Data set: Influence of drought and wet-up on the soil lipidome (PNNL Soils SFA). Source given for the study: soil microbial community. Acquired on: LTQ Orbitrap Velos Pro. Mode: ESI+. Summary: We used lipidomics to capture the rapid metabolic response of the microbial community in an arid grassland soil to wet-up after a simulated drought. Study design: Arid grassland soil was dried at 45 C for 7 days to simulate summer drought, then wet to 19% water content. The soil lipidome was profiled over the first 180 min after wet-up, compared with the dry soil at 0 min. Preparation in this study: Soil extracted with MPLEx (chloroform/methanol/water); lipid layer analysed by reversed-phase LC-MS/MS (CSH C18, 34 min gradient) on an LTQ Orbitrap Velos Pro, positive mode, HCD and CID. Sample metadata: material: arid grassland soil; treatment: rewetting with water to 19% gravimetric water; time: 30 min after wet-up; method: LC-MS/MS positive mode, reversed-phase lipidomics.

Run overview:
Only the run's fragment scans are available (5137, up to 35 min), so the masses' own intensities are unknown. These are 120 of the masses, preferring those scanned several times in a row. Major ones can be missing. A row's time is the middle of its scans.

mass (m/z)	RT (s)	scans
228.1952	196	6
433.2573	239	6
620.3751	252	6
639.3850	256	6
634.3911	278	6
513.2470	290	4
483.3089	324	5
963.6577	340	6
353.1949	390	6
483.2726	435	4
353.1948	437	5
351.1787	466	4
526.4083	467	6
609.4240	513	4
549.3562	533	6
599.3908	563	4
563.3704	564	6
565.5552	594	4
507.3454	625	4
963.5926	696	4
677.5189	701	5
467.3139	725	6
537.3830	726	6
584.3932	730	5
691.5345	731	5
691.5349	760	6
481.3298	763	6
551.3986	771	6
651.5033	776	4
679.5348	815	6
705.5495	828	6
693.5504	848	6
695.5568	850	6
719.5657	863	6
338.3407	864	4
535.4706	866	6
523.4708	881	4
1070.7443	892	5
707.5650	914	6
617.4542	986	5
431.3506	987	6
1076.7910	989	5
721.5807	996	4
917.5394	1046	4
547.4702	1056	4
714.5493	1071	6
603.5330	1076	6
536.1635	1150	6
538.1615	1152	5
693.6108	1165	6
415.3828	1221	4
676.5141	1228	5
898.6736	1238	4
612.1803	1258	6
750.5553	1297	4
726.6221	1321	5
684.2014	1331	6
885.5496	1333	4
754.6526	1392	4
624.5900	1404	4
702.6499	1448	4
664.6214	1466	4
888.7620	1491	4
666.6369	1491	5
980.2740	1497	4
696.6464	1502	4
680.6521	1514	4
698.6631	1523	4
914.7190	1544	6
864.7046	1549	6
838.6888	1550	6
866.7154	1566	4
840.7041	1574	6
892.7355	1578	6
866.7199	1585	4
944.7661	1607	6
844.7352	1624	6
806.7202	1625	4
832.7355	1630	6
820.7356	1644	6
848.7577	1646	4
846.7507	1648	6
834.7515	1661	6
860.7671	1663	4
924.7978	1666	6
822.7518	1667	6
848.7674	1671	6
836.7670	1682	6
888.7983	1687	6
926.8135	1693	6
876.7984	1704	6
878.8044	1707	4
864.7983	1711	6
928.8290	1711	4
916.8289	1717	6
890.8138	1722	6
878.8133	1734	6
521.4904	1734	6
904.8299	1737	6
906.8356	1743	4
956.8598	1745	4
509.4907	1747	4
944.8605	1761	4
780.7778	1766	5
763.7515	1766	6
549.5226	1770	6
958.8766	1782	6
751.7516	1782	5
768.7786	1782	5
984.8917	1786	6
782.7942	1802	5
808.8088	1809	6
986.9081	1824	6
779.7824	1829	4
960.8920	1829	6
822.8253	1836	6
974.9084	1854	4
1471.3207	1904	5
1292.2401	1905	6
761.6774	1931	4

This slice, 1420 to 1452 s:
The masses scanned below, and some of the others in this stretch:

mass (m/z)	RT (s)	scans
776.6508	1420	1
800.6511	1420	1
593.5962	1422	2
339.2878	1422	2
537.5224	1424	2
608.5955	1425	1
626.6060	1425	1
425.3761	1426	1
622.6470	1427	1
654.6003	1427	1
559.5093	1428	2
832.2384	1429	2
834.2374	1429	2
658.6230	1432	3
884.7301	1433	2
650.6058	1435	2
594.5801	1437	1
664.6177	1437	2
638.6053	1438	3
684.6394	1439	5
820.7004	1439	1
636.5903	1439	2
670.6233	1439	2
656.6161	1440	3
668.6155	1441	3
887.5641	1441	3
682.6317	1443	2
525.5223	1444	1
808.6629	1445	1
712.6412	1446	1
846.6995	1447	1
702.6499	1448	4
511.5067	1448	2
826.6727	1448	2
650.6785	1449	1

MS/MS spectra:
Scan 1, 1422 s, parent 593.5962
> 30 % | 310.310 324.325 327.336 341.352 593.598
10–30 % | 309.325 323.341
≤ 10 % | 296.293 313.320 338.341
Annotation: Likely formula C38H76N2O2 ([M+H]+, ion C38H77N2O2+). (p = 0.99). Class: Fatty Acyls.
Fragment ions:
593.598 C38H77N2O2+ precursor
341.352 C21H45N2O+
338.341 C22H44NO+
327.336 C20H43N2O+
324.325 C21H42NO+
323.341 C21H43N2+
313.320 C19H41N2O+
310.310 C20H40NO+
309.325 C20H41N2+
296.293 C19H38NO+
Ranked candidates for C38H76N2O2 [M+H]+:
CCCCCCCCCCCCCCCCCC(=O)NCCNC(=O)CCCCCCCCCCCCCCCCC 13%
CCCCCCCCCCCCCCCCCC(=O)NCCCNC(=O)CCCCCCCCCCCCCCCC (in silico) 7%
none of these 80%

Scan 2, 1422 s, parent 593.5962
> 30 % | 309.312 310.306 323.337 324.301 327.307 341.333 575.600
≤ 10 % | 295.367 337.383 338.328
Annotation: The ion is C38H77N2O2+. A better scan would help confirm this. Much of the strong signal is not assigned to this ion.

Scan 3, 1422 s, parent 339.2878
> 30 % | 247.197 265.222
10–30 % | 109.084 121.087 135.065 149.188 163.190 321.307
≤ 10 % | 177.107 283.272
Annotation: The ion is C21H39O3+. A better scan would help confirm this. Much of the strong signal is not assigned to this ion.

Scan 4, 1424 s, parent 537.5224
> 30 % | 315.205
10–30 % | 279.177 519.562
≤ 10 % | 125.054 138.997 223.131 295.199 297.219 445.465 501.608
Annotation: Tentative composition C35H69O3+. A better scan would help confirm this. Much of the strong signal is not assigned to this ion.

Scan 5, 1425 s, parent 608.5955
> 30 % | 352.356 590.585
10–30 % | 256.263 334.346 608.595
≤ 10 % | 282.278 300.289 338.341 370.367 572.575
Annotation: The ion is C39H78NO3+. (p = 1.00). Class: Sphingolipids.
Fragment ions:
608.595 C39H78NO3+ precursor
590.585 C39H76NO2+
572.575 C39H74NO+
370.367 C23H48NO2+
352.356 C23H46NO+
334.346 C23H44N+
300.289 C18H38NO2+
256.263 C16H34NO+

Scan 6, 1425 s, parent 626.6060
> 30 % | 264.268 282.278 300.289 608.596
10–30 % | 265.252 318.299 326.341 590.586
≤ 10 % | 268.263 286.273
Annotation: Tentatively the lipid Cer 39:0;O3 (C39H79NO4, [M+H]+). (p = 0.61).
Fragment ions:
608.596 C39H78NO3+
590.586 C39H76NO2+
326.341 C21H44NO+
318.299 C18H40NO3+
300.289 C18H38NO2+
286.273 C17H36NO2+
282.278 C18H36NO+
268.263 C17H34NO+
265.252 C18H33O+
264.268 C18H34N+

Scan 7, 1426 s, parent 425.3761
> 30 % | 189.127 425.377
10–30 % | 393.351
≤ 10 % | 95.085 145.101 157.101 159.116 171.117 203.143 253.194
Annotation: The ion is C30H49O+. (p = 0.99).
Fragment ions:
425.377 C30H49O+ precursor
393.351 C29H45+
253.194 C19H25+
203.143 C14H19O+
189.127 C13H17O+
171.117 C13H15+
159.116 C12H15+
157.101 C12H13+
145.101 C11H13+
95.085 C7H11+

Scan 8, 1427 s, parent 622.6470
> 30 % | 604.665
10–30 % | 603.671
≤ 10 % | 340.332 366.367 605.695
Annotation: Likely inorganic or metal-containing ion. (p = 0.80)

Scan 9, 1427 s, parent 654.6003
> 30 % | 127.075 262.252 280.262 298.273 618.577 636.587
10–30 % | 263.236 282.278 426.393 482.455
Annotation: The ion is C40H80NO5+. (p = 1.00). Class: Sphingolipids.
Fragment ions:
618.577 C40H76NO3+
482.455 C30H60NO3+
426.393 C26H52NO3+
298.273 C18H36NO2+
282.278 C18H36NO+
280.262 C18H34NO+
263.236 C18H31O+
262.252 C18H32N+
127.075 C7H11O2+

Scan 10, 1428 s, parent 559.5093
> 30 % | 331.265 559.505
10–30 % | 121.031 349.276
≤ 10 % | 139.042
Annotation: Tentative formulas, best first: C34H71O3S+ 0.40.

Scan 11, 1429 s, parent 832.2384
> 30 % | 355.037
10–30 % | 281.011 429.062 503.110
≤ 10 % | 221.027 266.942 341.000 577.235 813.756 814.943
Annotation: Likely siloxane background ion. A better scan would help confirm this. (p = 0.93)

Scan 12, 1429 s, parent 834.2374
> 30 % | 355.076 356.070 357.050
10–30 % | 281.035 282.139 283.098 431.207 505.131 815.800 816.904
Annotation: Likely siloxane background ion. A better scan would help confirm this. (p = 0.93)

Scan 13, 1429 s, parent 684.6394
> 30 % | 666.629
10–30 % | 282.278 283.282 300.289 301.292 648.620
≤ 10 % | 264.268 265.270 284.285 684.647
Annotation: Tentative composition C42H84NO5+. What was isolated is the M+2 isotope of that ion.

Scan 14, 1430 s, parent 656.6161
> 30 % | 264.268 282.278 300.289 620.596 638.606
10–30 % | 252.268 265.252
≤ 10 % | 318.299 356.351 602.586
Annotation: Tentatively the lipid Cer 40:0;O4 (C40H81NO5, [M+H]+). (p = 0.55).
Fragment ions:
638.606 C40H80NO4+
620.596 C40H78NO3+
602.586 C40H76NO2+
356.351 C22H46NO2+
318.299 C18H40NO3+
300.289 C18H38NO2+
282.278 C18H36NO+
265.252 C18H33O+
264.268 C18H34N+
252.268 C17H34N+

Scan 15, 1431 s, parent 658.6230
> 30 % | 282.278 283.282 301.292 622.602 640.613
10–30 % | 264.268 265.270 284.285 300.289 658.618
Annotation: The ion is C40H82NO5+. What was isolated is the M+2 isotope of that ion.

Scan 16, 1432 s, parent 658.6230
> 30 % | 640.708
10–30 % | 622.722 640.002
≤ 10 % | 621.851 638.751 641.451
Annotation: The ion is C40H82NO5+. What was isolated is the M+2 isotope of that ion.

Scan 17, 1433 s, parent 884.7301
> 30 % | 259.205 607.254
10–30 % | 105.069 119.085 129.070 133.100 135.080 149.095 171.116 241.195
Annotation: Tentative composition C55H98NO7+. (p = 0.52).
Fragment ions:
259.205 C18H27O+
241.195 C18H25+
171.116 C13H15+
149.095 C10H13O+
135.080 C9H11O+
133.100 C10H13+
129.070 C10H9+
119.085 C9H11+
105.069 C8H9+

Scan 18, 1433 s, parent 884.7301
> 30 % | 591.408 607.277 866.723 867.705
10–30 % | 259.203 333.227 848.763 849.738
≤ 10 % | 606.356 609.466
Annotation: Precursor loses NH3 to 867.705, H2O to 866.723.

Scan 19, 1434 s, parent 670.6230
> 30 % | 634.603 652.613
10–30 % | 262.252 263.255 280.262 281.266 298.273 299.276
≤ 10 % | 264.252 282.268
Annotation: The ion is C41H82NO5+. What was isolated is the M+2 isotope of that ion.

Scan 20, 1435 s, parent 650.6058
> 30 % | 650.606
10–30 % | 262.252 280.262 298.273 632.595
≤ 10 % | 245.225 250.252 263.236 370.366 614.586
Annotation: The ion is C41H80NO4+. (p = 1.00).
Fragment ions:
650.606 C41H80NO4+ precursor
632.595 C41H78NO3+
614.586 C41H76NO2+
370.366 C23H48NO2+
298.273 C18H36NO2+
280.262 C18H34NO+
263.236 C18H31O+
262.252 C18H32N+
250.252 C17H32N+
245.225 C18H29+

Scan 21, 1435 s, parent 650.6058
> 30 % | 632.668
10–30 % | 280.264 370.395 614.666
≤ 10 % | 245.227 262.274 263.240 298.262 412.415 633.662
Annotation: The ion is C41H80NO4+. A better scan would help confirm this. Much of the strong signal is not assigned to this ion.

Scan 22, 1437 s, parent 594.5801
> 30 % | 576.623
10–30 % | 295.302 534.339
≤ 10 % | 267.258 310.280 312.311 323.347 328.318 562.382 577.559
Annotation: Tentative composition C38H76NO3+.

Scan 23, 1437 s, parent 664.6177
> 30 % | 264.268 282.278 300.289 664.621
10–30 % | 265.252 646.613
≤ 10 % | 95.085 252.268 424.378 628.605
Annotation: Tentatively the lipid Cer 42:2;O3 (C42H81NO4, [M+H]+). (p = 0.66).
Fragment ions:
664.621 C42H82NO4+ precursor
646.613 C42H80NO3+
424.378 C26H50NO3+
300.289 C18H38NO2+
282.278 C18H36NO+
265.252 C18H33O+
264.268 C18H34N+
252.268 C17H34N+
95.085 C7H11+

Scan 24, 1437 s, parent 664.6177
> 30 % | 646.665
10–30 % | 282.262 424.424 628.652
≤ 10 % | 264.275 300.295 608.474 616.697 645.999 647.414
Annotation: The ion is C42H82NO4+. A better scan would help confirm this. Much of the strong signal is not assigned to this ion.

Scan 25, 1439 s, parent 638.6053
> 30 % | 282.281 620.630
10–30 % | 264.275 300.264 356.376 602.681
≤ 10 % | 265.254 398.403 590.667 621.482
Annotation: Tentative composition C40H80NO4+. Much of the strong signal is not assigned to this ion.

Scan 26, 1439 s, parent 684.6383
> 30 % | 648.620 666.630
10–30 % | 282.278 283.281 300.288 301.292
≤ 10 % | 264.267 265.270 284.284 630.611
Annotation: Tentative composition C42H84NO5+. What was isolated is the M+2 isotope of that ion.

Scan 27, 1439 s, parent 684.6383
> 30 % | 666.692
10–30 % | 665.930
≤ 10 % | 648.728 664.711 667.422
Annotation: The ion is C42H84NO5+. What was isolated is the M+2 isotope of that ion.

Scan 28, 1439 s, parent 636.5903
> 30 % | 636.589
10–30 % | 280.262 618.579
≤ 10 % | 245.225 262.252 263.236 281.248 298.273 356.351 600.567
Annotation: Probably Cer 40:2;O3, C40H77NO4, as [M+H]+. (p = 0.81).
Fragment ions:
636.589 C40H78NO4+ precursor
618.579 C40H76NO3+
600.567 C40H74NO2+
356.351 C22H46NO2+
298.273 C18H36NO2+
281.248 C18H33O2+
280.262 C18H34NO+
263.236 C18H31O+
262.252 C18H32N+
245.225 C18H29+

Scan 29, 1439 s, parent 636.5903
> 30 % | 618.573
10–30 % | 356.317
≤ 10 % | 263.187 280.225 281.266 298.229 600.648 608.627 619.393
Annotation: Tentative composition C40H78NO4+.

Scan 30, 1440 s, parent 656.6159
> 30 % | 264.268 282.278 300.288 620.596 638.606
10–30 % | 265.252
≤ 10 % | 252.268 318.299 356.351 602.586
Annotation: Tentatively the lipid Cer 40:0;O4 (C40H81NO5, [M+H]+). (p = 0.55).
Fragment ions:
638.606 C40H80NO4+
620.596 C40H78NO3+
602.586 C40H76NO2+
356.351 C22H46NO2+
318.299 C18H40NO3+
300.288 C18H38NO2+
282.278 C18H36NO+
265.252 C18H33O+
264.268 C18H34N+
252.268 C17H34N+

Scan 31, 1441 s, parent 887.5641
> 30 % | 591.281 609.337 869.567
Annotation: Tentative composition C55H75N4O6+. (p = 0.51).
Fragment ions:
609.337 C43H45O3+
591.281 C37H39N2O5+

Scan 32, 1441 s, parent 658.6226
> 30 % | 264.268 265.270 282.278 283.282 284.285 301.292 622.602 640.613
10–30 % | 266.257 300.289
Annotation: Tentative composition C40H82NO5+. What was isolated is the M+2 isotope of that ion.

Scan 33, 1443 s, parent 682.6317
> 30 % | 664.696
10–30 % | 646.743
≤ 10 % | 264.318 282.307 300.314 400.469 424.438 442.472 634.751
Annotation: Likely inorganic or metal-containing ion. (p = 0.80)

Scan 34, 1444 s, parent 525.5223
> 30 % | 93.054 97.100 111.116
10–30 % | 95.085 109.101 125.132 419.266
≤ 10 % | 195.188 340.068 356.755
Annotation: Tentatively the lipid MG O-31:1 (C34H68O3, [M+H]+). (p = 0.77).
Fragment ions:
125.132 C9H17+
111.116 C8H15+
109.101 C8H13+
97.100 C7H13+
95.085 C7H11+
93.054 C3H9O3+

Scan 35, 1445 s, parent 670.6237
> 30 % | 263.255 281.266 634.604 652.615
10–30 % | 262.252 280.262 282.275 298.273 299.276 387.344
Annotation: Precursor loses H2O to 652.615, 2 H2O to 634.604.

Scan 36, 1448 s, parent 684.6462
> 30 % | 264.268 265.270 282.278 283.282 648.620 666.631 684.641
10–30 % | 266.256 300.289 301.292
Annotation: No confident match or formula.

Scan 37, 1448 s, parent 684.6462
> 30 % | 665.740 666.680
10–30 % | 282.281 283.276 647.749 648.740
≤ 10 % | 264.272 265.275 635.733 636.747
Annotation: Tentative composition C42H86NO5+. Much of the strong signal is not assigned to this ion.

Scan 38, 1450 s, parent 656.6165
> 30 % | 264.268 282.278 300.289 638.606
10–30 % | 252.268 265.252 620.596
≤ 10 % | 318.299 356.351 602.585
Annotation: Tentatively the lipid Cer 40:0;O4 (C40H81NO5, [M+H]+). (p = 0.55).
Fragment ions:
638.606 C40H80NO4+
620.596 C40H78NO3+
602.585 C40H76NO2+
356.351 C22H46NO2+
318.299 C18H40NO3+
300.289 C18H38NO2+
282.278 C18H36NO+
265.252 C18H33O+
264.268 C18H34N+
252.268 C17H34N+

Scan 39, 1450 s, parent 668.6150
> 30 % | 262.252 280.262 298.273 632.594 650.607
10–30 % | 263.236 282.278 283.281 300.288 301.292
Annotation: Likely formula C41H81NO5 ([M+H]+, ion C41H82NO5+). (p = 0.96).
Fragment ions:
650.607 C41H80NO4+
632.594 C41H78NO3+
300.288 C18H38NO2+
298.273 C18H36NO2+
282.278 C18H36NO+
280.262 C18H34NO+
263.236 C18H31O+
262.252 C18H32N+

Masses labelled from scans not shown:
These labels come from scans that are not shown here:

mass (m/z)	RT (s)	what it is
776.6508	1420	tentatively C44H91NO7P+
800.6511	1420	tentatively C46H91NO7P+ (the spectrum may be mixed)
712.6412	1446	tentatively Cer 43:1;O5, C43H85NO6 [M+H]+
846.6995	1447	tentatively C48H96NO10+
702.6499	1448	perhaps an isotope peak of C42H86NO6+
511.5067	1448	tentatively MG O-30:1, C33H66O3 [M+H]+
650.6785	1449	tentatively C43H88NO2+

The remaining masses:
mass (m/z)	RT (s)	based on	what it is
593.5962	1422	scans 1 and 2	probably C38H76N2O2 [M+H]+
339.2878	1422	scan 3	probably C21H39O3+ (the spectrum may be mixed)
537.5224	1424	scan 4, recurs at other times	tentatively C35H69O3+ (the spectrum may be mixed) (perhaps background, or a peak's tail)
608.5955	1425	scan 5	C39H78NO3+
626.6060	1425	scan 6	tentatively Cer 39:0;O3, C39H79NO4 [M+H]+
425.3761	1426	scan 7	C30H49O+
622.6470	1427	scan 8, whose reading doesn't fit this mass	unassigned
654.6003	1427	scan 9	C40H80NO5+
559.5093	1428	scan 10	unassigned
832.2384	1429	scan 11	probably a siloxane background ion
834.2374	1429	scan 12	probably a siloxane background ion
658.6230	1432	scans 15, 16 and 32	perhaps an isotope peak of C40H82NO5+
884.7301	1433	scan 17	tentatively C55H98NO7+
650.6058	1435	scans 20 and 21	C41H80NO4+
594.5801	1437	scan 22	tentatively C38H76NO3+
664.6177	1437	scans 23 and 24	tentatively Cer 42:2;O3, C42H81NO4 [M+H]+
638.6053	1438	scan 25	tentatively C40H80NO4+ (the spectrum may be mixed)
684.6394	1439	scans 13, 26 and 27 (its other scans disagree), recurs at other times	perhaps an isotope peak of C42H84NO5+ (perhaps background, or a peak's tail)
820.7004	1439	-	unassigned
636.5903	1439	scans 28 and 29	likely Cer 40:2;O3, C40H77NO4 [M+H]+
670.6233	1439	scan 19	perhaps an isotope peak of C41H82NO5+
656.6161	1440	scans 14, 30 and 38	tentatively Cer 40:0;O4, C40H81NO5 [M+H]+
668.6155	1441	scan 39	probably C41H81NO5 [M+H]+
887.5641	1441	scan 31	tentatively C55H75N4O6+
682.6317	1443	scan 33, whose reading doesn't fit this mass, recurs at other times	unassigned (perhaps background, or a peak's tail)
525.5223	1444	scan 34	tentatively MG O-31:1, C34H68O3 [M+H]+
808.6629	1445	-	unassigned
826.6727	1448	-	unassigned